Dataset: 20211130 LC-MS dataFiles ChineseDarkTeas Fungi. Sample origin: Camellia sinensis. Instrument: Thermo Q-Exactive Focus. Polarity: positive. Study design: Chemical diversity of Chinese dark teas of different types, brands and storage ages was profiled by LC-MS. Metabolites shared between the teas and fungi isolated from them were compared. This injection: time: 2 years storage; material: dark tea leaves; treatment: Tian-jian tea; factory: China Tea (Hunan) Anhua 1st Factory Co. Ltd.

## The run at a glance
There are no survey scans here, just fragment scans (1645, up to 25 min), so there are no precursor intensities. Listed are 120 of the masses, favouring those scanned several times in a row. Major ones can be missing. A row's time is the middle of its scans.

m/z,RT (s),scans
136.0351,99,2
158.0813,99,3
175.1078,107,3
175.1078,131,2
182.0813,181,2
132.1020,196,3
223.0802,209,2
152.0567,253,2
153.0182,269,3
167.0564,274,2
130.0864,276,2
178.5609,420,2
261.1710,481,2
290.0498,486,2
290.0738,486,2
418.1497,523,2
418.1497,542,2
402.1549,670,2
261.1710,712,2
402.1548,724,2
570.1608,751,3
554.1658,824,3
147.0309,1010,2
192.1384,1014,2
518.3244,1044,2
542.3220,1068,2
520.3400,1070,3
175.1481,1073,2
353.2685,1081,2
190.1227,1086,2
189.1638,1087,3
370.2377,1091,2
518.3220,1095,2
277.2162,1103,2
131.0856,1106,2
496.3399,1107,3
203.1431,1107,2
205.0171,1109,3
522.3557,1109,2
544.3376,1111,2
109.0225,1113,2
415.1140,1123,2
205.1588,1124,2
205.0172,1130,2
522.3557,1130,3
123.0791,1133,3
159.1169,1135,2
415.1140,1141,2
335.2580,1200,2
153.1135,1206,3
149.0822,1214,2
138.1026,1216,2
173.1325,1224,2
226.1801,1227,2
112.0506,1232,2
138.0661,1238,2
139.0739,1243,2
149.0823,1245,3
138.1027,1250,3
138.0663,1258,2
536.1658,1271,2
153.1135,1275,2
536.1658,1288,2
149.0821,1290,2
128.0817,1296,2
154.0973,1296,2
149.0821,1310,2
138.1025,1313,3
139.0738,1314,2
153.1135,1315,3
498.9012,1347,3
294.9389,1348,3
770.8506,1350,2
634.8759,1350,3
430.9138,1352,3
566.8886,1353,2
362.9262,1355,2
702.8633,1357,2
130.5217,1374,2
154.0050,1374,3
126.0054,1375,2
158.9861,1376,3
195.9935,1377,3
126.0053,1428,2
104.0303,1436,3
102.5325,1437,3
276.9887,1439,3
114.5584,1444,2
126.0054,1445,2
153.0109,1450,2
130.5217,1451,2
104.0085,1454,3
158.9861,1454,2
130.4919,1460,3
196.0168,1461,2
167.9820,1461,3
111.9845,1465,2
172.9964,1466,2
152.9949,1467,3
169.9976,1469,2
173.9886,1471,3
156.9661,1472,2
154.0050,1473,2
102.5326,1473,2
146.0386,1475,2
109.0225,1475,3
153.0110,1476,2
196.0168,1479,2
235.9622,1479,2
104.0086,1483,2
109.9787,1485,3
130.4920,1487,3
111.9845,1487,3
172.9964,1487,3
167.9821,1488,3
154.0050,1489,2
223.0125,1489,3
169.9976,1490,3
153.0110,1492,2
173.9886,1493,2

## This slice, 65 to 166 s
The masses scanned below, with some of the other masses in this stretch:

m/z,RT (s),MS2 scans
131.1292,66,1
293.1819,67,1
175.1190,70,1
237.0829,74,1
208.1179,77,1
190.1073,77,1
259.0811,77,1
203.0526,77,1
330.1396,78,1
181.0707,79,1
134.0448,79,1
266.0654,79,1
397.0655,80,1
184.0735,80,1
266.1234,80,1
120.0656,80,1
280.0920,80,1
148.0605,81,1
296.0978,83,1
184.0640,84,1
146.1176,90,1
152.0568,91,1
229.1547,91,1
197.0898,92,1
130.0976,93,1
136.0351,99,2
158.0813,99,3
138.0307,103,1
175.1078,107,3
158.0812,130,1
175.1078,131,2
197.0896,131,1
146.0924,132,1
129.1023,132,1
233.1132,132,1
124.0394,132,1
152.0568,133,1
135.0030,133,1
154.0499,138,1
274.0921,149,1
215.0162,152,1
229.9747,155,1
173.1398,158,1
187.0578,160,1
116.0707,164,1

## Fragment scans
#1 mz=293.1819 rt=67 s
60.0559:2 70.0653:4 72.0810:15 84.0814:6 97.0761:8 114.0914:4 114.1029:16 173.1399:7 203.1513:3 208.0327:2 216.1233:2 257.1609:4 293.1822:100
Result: Ion C11H25N4O5+, likely [M+H]+ of C11H24N4O5; structure open. Confidence 0.93. Likely class: Organooxygen compounds.
Possible structures for C11H24N4O5 [M+H]+ (probability):
NC(N)=NCCCCNCC(=O)C(O)C(O)C(O)CO (in silico), p=0.10
NC(N)=NCCCCNC(C=O)C(O)C(O)C(O)CO (in silico), p=0.05
NC(N)=NCCCCNCC1(O)OCC(O)C(O)C1O (in silico), p=0.03
something else, p=0.82
Fragment ions:
m/z 293.1822 C11H25N4O5+ precursor
m/z 257.1609 C11H21N4O3+ loss of 2 H2O
m/z 216.1233 C10H18NO4+ loss of CH7N3O
m/z 203.1513 C8H19N4O2+ loss of C3H6O3
m/z 173.1399 C7H17N4O+ loss of C4H8O4
m/z 114.1029 C5H12N3+ loss of C6H13NO5
m/z 114.0914 C6H12NO+ loss of C5H13N3O4
m/z 97.0761 C5H9N2+ loss of C6H16N2O5
m/z 84.0814 C5H10N+
m/z 72.0810 C4H10N+
m/z 70.0653 C4H8N+

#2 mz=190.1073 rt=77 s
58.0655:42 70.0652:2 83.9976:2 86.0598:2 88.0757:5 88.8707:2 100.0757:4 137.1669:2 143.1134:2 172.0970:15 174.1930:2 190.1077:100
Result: Composition C8H16NO4+; not identified further. Confidence 1.00.
Fragment ions:
m/z 190.1077 C8H16NO4+ precursor
m/z 172.0970 C8H14NO3+ loss of H2O
m/z 100.0757 C5H10NO+ loss of C3H6O3
m/z 88.0757 C4H10NO+ loss of C4H6O3
m/z 86.0598 C4H8NO+ loss of C4H8O3
m/z 70.0652 C4H8N+ loss of C4H8O4
m/z 58.0655 C3H8N+ loss of C5H8O4

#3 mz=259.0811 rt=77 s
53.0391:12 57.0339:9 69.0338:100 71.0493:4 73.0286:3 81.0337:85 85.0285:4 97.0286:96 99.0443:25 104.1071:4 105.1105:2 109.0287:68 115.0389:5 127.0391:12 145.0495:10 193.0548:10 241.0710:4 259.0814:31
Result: Composition C11H15O7+; not identified further. Confidence 0.98.
Fragment ions:
m/z 259.0814 C11H15O7+ precursor
m/z 241.0710 C11H13O6+ loss of H2O
m/z 145.0495 C6H9O4+ loss of C5H6O3
m/z 127.0391 C6H7O3+ loss of C5H8O4
m/z 115.0389 C5H7O3+ loss of C6H8O4
m/z 109.0287 C6H5O2+ loss of C5H10O5
m/z 99.0443 C5H7O2+ loss of C6H8O5
m/z 97.0286 C5H5O2+ loss of C6H10O5
m/z 81.0337 C5H5O+ loss of C6H10O6
m/z 69.0338 C4H5O+ loss of C7H10O6
m/z 57.0339 C3H5O+
m/z 53.0391 C4H5+

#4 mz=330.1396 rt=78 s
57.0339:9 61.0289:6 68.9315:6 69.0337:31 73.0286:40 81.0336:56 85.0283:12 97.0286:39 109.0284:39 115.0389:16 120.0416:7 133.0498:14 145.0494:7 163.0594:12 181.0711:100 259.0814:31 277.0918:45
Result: Ion C11H24NO10+, likely [M+NH4]+ of C11H20O10; structure open. Confidence 0.99. Likely class: Organooxygen compounds.
Fragment ions:
m/z 277.0918 C11H17O8+ loss of 2 H2O + NH3
m/z 259.0814 C11H15O7+
m/z 181.0711 C6H13O6+ loss of C5H11NO4
m/z 163.0594 C6H11O5+ loss of C5H13NO5
m/z 145.0494 C6H9O4+
m/z 133.0498 C5H9O4+ loss of C6H15NO6
m/z 115.0389 C5H7O3+
m/z 109.0284 C6H5O2+
m/z 97.0286 C5H5O2+
m/z 85.0283 C4H5O2+
m/z 81.0336 C5H5O+
m/z 73.0286 C3H5O2+
m/z 69.0337 C4H5O+
m/z 61.0289 C2H5O2+
m/z 57.0339 C3H5O+

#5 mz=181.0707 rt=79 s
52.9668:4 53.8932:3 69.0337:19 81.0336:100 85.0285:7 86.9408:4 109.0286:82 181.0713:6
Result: Composition C6H13O6+; not identified further. Confidence 1.00. Likely class: Organooxygen compounds.
Fragment ions:
m/z 181.0713 C6H13O6+ precursor
m/z 109.0286 C6H5O2+
m/z 85.0285 C4H5O2+
m/z 81.0336 C5H5O+
m/z 69.0337 C4H5O+

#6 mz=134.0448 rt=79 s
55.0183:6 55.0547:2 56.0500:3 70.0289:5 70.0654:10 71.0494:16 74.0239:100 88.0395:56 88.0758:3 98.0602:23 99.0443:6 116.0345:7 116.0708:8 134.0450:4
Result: Composition C4H8NO4+; not identified further. Confidence 1.00. Likely class: Carboxylic acids and derivatives.
Fragment ions:
m/z 134.0450 C4H8NO4+ precursor
m/z 116.0345 C4H6NO3+ loss of H2O
m/z 88.0395 C3H6NO2+ loss of CH2O2
m/z 74.0239 C2H4NO2+ loss of C2H4O2
m/z 70.0289 C3H4NO+ loss of CH2O2 + H2O
m/z 55.0183 C3H3O+ loss of CH5NO3

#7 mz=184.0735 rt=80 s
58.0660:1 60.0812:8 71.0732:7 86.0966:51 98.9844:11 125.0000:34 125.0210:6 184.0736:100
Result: C5H15NO4P, seen as [M]+. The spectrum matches Phosphocholine, C[N+](C)(C)CCOP(=O)(O)O (MSI level 2).
Fragment ions:
m/z 184.0736 C5H15NO4P+ precursor
m/z 125.0000 C2H6O4P+ loss of C3H9N
m/z 98.9844 H4O4P+ loss of C5H11N
m/z 86.0966 C5H12N+ loss of H3PO4
m/z 60.0812 C3H10N+ protonated trimethylamine
m/z 58.0660 C3H8N+ dimethyliminium

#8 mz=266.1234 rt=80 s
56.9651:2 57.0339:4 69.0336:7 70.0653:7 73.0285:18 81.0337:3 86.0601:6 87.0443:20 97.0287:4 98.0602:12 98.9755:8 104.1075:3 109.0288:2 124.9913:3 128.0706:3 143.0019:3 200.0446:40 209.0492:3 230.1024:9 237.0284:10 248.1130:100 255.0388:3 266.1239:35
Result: Ion C10H20NO7+, likely [M+H]+ of C10H19NO7; structure open. Confidence 0.97.
Possible structures for C10H19NO7 [M+H]+ (probability):
O=C(O)CCCNCC1(O)OCC(O)C(O)C1O, p=0.33
1-[(3-carboxypropyl)amino]-1-deoxy-fructofuranose, O=C(O)CCCNCC1(O)OC(CO)C(O)C1O, p=0.14
OC1CNC(COC2OCC(O)C(O)C2O)C1O, p=0.04
something else, p=0.49
Fragment ions:
m/z 266.1239 C10H20NO7+ precursor
m/z 248.1130 C10H18NO6+ loss of H2O
m/z 230.1024 C10H16NO5+ loss of 2 H2O
m/z 98.0602 C5H8NO+ loss of C5H12O6
m/z 87.0443 C4H7O2+ loss of C6H13NO5
m/z 86.0601 C4H8NO+ loss of C6H12O6
m/z 73.0285 C3H5O2+ loss of C7H15NO5
m/z 70.0653 C4H8N+ loss of C6H12O7
m/z 69.0336 C4H5O+ loss of C6H15NO6

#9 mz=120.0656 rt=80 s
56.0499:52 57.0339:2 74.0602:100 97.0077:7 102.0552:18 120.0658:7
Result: Ion C4H10NO3+, likely [M+H]+ of C4H9NO3; structure open. Confidence 1.00. Likely class: Carboxylic acids and derivatives.
Possible structures for C4H9NO3 [M+H]+ (probability):
threonine, CC(O)C(N)C(=O)O, p=0.16
something else, p=0.84
Fragment ions:
m/z 120.0658 C4H10NO3+ precursor
m/z 102.0552 C4H8NO2+ loss of H2O
m/z 74.0602 C3H8NO+ loss of CH2O2
m/z 56.0499 C3H6N+ loss of CH2O2 + H2O

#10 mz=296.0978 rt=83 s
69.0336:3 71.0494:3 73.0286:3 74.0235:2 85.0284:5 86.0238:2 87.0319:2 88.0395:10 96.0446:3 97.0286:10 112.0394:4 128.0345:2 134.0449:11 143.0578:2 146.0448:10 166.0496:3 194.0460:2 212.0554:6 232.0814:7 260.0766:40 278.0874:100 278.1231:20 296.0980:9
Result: Ion C10H18NO9+, likely [M+H]+ of C10H17NO9; structure open. Confidence 0.96.
Fragment ions:
m/z 296.0980 C10H18NO9+ precursor
m/z 278.0874 C10H16NO8+ loss of H2O
m/z 260.0766 C10H14NO7+ loss of 2 H2O
m/z 232.0814 C9H14NO6+ loss of CH2O2 + H2O
m/z 212.0554 C9H10NO5+
m/z 146.0448 C5H8NO4+ loss of C5H10O5
m/z 134.0449 C4H8NO4+ loss of C6H10O5
m/z 97.0286 C5H5O2+ loss of C5H13NO7
m/z 88.0395 C3H6NO2+
m/z 85.0284 C4H5O2+

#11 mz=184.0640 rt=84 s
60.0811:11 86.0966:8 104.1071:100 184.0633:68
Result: Composition C5H14NO4S+; not identified further. Confidence 1.00. Likely class: Organic sulfuric acids and derivatives.
Fragment ions:
m/z 184.0633 C5H14NO4S+ precursor
m/z 104.1071 C5H14NO+ loss of SO3
m/z 86.0966 C5H12N+ loss of H2O4S
m/z 60.0811 C3H10N+ loss of C2H4O4S

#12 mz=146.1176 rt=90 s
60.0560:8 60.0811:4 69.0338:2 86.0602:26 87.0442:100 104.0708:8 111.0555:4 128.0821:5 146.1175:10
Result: Composition C7H16NO2+; not identified further. Confidence 1.00.
Fragment ions:
m/z 146.1175 C7H16NO2+ precursor
m/z 104.0708 C4H10NO2+ loss of C3H6
m/z 87.0442 C4H7O2+ loss of C3H9N
m/z 86.0602 C4H8NO+ loss of C3H8O

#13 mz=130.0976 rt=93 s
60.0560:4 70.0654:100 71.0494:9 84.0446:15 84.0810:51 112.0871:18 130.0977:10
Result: Composition C5H12N3O+; not identified further. Confidence 0.98.
Possible structures for C5H11N3O [M+H]+ (probability):
4-guanidinobutanal, N=C(N)NCCCC=O, p=0.24
2-hydroxypyrrolidine-1-carboximidamide, N=C(N)N1CCCC1O, p=0.04
something else, p=0.72
Fragment ions:
m/z 130.0977 C5H12N3O+ precursor
m/z 112.0871 C5H10N3+ loss of H2O
m/z 84.0446 C4H6NO+ loss of CH6N2
m/z 71.0494 C4H7O+ loss of CH5N3
m/z 70.0654 C4H8N+ loss of CH4N2O

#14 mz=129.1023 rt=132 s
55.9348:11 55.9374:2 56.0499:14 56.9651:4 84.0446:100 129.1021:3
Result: Composition C6H13N2O+; not identified further. May be an in-source fragment. Confidence 1.00.
Fragment ions:
m/z 129.1021 C6H13N2O+ precursor
m/z 84.0446 C4H6NO+ loss of C2H7N
m/z 56.0499 C3H6N+ loss of C3H7NO

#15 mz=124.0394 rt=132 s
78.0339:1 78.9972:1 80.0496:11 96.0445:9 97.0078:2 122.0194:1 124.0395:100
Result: Composition C6H6NO2+; not identified further. Confidence 1.00. Likely class: Pyridines and derivatives.
Fragment ions:
m/z 124.0395 C6H6NO2+ precursor
m/z 96.0445 C5H6NO+ loss of CO
m/z 80.0496 C5H6N+ loss of CO2
m/z 78.0339 C5H4N+ loss of CH2O2

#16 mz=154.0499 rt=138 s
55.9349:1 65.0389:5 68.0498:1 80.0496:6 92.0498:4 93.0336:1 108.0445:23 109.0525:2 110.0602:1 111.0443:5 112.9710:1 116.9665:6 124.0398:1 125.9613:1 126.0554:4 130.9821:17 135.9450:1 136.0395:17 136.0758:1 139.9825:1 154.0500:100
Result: Ion C7H8NO3+, likely [M+H]+ of C7H7NO3; structure open. Confidence 1.00. Likely class: Benzene and substituted derivatives.
Possible structures for C7H7NO3 [M+H]+ (probability):
5-Aminosalicylic acid, Nc1ccc(O)c(C(=O)O)c1, p=0.21
3-amino-4-hydroxybenzoic acid, Nc1cc(C(=O)O)ccc1O, p=0.05
4-hydroxy-3-hydroxyiminocyclohexa-1,5-diene-1-carbaldehyde, O=CC1=CC(=NO)C(O)C=C1, p=0.05
something else, p=0.69
Fragment ions:
m/z 154.0500 C7H8NO3+ precursor
m/z 136.0395 C7H6NO2+ loss of H2O
m/z 126.0554 C6H8NO2+ loss of CO
m/z 111.0443 C6H7O2+ loss of HNCO
m/z 110.0602 C6H8NO+ loss of CO2
m/z 108.0445 C6H6NO+ loss of CH2O2
m/z 92.0498 C6H6N+ loss of CH2O3
m/z 80.0496 C5H6N+ loss of C2H2O3
m/z 65.0389 C5H5+ loss of C2H3NO3

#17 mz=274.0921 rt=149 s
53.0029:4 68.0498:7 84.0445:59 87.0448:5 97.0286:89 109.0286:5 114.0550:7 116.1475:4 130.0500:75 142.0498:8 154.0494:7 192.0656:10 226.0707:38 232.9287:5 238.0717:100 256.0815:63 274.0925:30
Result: Composition C11H16NO7+; not identified further. Confidence 0.99. Likely class: Carboxylic acids and derivatives.
Possible structures for C11H17NO8 [M+H-H2O]+ (probability):
N-Fructosyl pyroglutamate, O=C(O)C1CCC(=O)N1CC1(O)OC(CO)C(O)C1O, p=0.12
O=C(O)C1CCC(=O)N1CC1(O)OCC(O)C(O)C1O, p=0.07
O=C(CN1C(=O)CCC1C(=O)O)C(O)C(O)C(O)CO, p=0.04
something else, p=0.77
Fragment ions:
m/z 274.0925 C11H16NO7+ precursor
m/z 256.0815 C11H14NO6+ loss of H2O
m/z 238.0717 C11H12NO5+ loss of 2 H2O
m/z 226.0707 C10H12NO5+ loss of CH4O2
m/z 192.0656 C10H10NO3+
m/z 154.0494 C7H8NO3+ loss of C4H8O4
m/z 142.0498 C6H8NO3+ loss of C5H8O4
m/z 130.0500 C5H8NO3+ loss of C6H8O4
m/z 114.0550 C5H8NO2+ loss of C6H8O5
m/z 109.0286 C6H5O2+ loss of C5H11NO5
m/z 97.0286 C5H5O2+ loss of C6H11NO5
m/z 87.0448 C4H7O2+ loss of C7H9NO5
m/z 84.0445 C4H6NO+ loss of C7H10O6
m/z 68.0498 C4H6N+

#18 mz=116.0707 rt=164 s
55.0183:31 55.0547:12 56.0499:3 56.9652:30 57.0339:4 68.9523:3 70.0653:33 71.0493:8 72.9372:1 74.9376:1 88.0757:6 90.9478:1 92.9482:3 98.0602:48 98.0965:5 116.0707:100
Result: Composition C5H10NO2+; not identified further. Confidence 1.00.
Fragment ions:
m/z 116.0707 C5H10NO2+ precursor
m/z 98.0602 C5H8NO+ loss of H2O
m/z 88.0757 C4H10NO+ loss of CO
m/z 71.0493 C4H7O+ loss of CH3NO
m/z 70.0653 C4H8N+ loss of CH2O2
m/z 57.0339 C3H5O+ loss of C2H5NO
m/z 56.0499 C3H6N+ loss of C2H4O2
m/z 55.0547 C4H7+ loss of CH3NO2
m/z 55.0183 C3H3O+ loss of C2H7NO

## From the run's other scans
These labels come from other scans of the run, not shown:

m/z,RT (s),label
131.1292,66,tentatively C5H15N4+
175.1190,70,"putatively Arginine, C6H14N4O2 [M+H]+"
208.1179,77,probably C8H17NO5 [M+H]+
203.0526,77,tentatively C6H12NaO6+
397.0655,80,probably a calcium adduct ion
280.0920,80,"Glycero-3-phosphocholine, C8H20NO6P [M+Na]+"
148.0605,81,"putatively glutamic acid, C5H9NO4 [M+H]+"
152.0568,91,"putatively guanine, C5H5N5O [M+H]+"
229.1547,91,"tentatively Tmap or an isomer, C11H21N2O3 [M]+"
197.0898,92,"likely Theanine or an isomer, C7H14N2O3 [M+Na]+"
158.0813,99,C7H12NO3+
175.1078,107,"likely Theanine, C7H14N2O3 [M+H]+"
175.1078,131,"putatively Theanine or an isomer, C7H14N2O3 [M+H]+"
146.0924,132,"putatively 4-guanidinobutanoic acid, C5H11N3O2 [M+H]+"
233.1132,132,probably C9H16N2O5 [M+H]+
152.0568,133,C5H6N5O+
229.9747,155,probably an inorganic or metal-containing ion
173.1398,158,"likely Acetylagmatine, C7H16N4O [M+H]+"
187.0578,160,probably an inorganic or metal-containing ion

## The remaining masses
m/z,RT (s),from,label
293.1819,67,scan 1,probably C11H24N4O5 [M+H]+
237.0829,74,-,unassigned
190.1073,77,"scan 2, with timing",probably [M+H-H2O]+ of the molecule that gives 208.1179 (C8H17NO5)
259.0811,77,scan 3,C11H15O7+
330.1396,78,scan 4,probably C11H20O10 [M+NH4]+
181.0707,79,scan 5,C6H13O6+
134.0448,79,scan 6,C4H8NO4+
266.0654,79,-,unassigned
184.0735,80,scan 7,"putatively Phosphocholine, C5H15NO4P [M]+"
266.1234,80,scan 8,probably C10H19NO7 [M+H]+
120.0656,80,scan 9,probably C4H9NO3 [M+H]+
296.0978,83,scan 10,probably C10H17NO9 [M+H]+
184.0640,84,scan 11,C5H14NO4S+
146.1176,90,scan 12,C7H16NO2+
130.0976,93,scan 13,C5H12N3O+
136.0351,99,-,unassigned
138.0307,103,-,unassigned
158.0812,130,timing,probably [M+H-NH3]+ of the molecule that gives 175.1078 (putatively Theanine or an isomer)
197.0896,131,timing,probably [M+Na]+ of the molecule that gives 175.1078 (putatively Theanine or an isomer)
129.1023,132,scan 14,C6H13N2O+
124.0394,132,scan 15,C6H6NO2+
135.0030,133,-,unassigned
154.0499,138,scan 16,probably C7H7NO3 [M+H]+
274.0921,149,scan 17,C11H16NO7+
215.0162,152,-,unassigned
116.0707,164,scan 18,C5H10NO2+

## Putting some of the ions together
- At 77 s, 2 masses probably come from one molecule, C8H17NO5: 208.1179 [M+H]+ and 190.1073 [M+H-H2O]+.
- At 131 s, 3 masses probably come from one molecule, putatively Theanine or an isomer (C7H14N2O3): 175.1078 [M+H]+, 197.0896 [M+Na]+ and 158.0812 [M+H-NH3]+.